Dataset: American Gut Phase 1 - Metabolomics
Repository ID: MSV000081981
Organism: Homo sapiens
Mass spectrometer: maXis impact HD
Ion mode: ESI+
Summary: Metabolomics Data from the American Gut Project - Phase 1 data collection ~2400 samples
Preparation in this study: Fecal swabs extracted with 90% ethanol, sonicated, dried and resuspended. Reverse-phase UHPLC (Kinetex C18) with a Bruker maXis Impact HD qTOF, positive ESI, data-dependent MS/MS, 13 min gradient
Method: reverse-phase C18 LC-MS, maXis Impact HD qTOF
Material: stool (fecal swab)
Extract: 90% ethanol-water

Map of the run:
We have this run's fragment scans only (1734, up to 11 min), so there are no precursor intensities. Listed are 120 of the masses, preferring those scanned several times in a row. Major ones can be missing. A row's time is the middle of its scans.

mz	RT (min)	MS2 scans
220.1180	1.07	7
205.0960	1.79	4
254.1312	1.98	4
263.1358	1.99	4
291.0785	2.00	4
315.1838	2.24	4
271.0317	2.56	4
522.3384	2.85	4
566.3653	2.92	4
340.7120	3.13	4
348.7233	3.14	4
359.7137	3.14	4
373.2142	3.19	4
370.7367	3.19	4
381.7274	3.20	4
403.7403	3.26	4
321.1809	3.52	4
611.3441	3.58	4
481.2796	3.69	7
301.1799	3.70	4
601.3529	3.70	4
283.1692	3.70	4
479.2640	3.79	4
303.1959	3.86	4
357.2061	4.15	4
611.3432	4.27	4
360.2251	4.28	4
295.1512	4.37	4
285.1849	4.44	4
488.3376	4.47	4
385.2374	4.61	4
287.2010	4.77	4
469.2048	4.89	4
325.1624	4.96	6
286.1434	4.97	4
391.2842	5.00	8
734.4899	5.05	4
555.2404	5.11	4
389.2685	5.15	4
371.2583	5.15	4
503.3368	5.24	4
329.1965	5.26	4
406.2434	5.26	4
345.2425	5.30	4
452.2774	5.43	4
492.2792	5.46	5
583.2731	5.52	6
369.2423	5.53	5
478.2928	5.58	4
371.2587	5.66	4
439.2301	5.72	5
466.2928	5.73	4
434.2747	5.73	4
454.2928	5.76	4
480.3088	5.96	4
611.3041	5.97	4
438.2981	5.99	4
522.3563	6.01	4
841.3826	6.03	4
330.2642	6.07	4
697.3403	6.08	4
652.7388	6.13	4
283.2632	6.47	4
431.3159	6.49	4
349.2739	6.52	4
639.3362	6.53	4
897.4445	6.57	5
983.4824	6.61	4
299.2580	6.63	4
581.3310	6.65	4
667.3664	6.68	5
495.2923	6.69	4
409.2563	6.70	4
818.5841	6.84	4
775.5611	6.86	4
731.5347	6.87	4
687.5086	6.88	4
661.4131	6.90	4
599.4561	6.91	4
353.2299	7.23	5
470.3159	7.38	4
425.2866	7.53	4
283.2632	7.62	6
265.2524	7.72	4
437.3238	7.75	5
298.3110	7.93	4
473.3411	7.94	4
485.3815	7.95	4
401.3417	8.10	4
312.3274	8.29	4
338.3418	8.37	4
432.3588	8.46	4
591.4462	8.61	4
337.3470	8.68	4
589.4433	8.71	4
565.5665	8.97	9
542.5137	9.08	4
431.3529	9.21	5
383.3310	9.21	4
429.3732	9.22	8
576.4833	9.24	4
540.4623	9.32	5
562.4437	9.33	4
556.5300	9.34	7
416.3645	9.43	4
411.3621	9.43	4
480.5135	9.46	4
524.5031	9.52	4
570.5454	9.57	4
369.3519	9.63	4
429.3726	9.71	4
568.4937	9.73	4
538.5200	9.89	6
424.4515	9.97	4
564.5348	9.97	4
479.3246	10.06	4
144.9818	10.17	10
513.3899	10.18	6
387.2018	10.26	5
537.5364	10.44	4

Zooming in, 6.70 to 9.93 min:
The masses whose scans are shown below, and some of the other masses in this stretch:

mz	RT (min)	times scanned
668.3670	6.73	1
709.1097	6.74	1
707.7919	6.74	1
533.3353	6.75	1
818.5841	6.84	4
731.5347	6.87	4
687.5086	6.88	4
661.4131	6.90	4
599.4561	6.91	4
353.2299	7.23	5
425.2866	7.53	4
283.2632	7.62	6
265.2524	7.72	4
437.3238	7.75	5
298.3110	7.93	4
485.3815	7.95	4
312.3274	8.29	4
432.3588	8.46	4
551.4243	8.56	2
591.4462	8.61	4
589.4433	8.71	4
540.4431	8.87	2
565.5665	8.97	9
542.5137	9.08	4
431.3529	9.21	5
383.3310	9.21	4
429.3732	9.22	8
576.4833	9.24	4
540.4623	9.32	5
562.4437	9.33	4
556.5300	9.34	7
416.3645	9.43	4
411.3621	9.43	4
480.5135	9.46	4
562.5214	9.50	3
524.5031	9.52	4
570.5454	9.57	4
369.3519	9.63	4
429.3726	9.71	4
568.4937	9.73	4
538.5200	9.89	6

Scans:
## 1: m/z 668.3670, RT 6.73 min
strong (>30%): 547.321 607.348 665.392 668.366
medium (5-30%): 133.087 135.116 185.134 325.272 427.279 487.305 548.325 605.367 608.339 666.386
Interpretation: Unassigned.

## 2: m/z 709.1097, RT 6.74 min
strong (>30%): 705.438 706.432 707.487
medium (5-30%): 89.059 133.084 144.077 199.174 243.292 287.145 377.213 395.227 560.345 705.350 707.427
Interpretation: By mass alone: 89.059 C4H9O2+.

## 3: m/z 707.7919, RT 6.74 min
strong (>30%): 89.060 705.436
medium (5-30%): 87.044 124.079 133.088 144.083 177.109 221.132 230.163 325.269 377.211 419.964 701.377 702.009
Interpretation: By mass alone: 89.060 C4H9O2+, 87.044 C4H7O2+.

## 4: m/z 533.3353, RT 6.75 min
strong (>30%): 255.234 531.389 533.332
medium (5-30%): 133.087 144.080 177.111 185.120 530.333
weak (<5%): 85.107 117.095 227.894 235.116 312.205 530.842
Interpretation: By mass alone: 144.080 C10H10N+, 133.087 C6H13O3+.

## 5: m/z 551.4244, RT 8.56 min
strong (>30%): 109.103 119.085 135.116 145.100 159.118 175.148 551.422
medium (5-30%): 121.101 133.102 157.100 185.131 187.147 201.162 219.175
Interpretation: Assigned ions: 175.148 C13H19+, 135.116 C10H15+, 119.085 C9H11+. The ion is C40H55O+. (p = 0.97) Likely class: Prenol lipids.

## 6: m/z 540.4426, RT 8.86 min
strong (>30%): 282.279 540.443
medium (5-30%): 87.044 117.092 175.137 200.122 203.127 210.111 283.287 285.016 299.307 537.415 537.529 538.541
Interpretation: By mass alone: 117.092 C6H13O2+, 87.044 C4H7O2+.

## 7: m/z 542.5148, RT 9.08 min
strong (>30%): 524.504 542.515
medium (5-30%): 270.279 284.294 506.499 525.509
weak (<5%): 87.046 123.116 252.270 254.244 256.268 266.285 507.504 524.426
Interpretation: C33H68NO4+; most likely C33H67NO4 as [M+H]+. No structure assigned. (p = 0.93) Likely class: Sphingolipids.

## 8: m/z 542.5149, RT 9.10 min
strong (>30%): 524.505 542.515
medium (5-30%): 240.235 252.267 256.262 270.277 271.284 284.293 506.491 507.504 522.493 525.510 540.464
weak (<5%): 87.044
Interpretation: C33H68NO4+; most likely C33H67NO4 as [M+H]+. No structure assigned. (p = 0.92) Likely class: Sphingolipids.

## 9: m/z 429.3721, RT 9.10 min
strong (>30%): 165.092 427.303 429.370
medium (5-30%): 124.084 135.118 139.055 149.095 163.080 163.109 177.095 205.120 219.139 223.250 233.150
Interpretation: Fragments: 165.092 C10H13O2+, 149.095 C10H13O+. The ion is C29H49O2+. (p = 0.97)

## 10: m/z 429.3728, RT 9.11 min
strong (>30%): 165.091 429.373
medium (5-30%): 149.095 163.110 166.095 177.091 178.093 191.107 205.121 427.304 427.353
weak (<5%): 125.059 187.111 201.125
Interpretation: Assigned ions: 177.091 C11H13O2+, 165.091 C10H13O2+, 149.095 C10H13O+. The ion is C29H49O2+. (p = 0.99)

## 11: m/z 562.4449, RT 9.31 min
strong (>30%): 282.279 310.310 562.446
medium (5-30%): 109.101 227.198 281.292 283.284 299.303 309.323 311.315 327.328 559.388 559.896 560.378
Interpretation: C32H61NNaO5+; most likely C32H61NO5 as [M+Na]+. No structure assigned. (p = 0.92) Likely class: Carboxylic acids and derivatives. This ion alone may not settle the call.

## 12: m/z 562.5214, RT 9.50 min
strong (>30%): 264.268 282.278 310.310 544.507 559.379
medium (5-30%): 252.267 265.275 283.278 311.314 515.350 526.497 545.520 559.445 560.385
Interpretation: Peaks explained: 310.310 C20H40NO+, 282.278 C18H36NO+, 264.268 C18H34N+. Fragments are those of a ceramide. Mass fits Cer 18:1;O2/18:2, C36H67NO3, as [M+H]+.

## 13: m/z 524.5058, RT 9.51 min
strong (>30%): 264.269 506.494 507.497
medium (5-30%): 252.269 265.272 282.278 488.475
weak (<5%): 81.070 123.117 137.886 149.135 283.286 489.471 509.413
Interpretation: Assigned product ions: 506.494 C33H64NO2+, 264.269 C18H34N+. Level 3: Cer 18:1;O2/15:0 | C33H65NO3 | [M+H]+.

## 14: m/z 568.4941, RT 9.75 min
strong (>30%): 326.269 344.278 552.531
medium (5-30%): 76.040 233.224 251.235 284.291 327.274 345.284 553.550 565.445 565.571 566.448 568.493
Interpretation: Fragments: 344.278 C19H38NO4+, 326.269 C19H36NO3+, 76.040 C2H6NO2+. C34H66NO5+; most likely C34H65NO5 as [M+H]+. No structure assigned. (p = 0.98). Likely class: Carboxylic acids and derivatives.
Candidates for C34H65NO5 [M+H]+, with the chance of each: 0.43 CC(C)CCCCCCCCCCCC(=O)OC(CCCCCCCCCCCC(C)C)CC(=O)NCC(=O)O; 0.57 something else

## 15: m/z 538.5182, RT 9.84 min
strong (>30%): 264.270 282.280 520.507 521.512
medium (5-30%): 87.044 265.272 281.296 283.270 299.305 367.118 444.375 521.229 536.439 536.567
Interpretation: Fragments: 520.507 C34H66NO2+, 282.280 C18H36NO+, 87.044 C4H7O2+. ceramide; Cer 18:1;O2/16:0; C34H67NO3; [M+H]+.

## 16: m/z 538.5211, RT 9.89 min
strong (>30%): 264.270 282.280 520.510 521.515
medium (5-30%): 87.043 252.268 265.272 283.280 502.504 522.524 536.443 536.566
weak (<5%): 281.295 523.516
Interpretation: Cer 18:1;O2/16:0, C34H67NO3, [M+H]+; ceramide by its class-specific fragments.

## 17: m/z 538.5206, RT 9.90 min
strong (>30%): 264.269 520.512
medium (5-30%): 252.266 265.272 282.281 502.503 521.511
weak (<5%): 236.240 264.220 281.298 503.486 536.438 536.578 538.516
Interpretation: Level 3: Cer 18:1;O2/16:0 | C34H67NO3 | [M+H]+. Double-bond positions are not determined.

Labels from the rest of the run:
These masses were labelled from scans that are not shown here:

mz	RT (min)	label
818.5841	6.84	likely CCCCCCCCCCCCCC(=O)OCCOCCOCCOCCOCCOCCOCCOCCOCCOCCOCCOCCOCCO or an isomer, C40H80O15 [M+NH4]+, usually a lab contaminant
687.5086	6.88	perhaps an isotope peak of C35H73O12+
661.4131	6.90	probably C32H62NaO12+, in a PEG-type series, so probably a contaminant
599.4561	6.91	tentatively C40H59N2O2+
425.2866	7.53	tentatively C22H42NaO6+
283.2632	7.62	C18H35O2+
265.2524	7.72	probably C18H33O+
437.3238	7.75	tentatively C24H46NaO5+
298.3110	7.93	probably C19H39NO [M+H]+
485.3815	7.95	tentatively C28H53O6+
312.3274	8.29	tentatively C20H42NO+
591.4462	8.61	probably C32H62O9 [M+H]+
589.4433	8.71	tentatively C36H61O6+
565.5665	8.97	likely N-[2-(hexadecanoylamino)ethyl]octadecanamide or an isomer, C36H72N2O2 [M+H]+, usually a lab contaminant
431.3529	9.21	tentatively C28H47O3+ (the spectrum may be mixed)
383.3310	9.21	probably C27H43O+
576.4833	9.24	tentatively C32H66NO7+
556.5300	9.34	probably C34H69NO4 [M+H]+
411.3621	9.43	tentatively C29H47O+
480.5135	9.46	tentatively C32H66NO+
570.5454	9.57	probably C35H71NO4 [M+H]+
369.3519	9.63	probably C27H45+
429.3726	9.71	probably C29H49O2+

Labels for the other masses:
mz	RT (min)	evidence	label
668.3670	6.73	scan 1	unknown
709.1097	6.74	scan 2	unknown
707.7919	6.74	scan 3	unknown
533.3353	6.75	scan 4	unknown
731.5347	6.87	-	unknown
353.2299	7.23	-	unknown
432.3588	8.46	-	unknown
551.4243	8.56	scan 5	C40H55O+
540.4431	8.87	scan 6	unknown
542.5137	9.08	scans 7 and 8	probably C33H67NO4 [M+H]+
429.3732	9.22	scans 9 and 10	C29H49O2+
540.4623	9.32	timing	probably [M+H]+ of the molecule that gives 562.4437 (C32H61NO5)
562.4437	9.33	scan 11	probably C32H61NO5 [M+Na]+
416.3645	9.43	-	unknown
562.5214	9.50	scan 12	Cer 18:1;O2/18:2, C36H67NO3 [M+H]+
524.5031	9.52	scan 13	Cer 18:1;O2/15:0, C33H65NO3 [M+H]+
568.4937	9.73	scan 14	probably C34H65NO5 [M+H]+
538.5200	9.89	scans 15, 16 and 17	Cer 18:1;O2/16:0, C34H67NO3 [M+H]+

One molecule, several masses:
- At 9.33 min, 2 masses probably come from one molecule, C32H61NO5: 562.4437 [M+Na]+ and 540.4623 [M+H]+.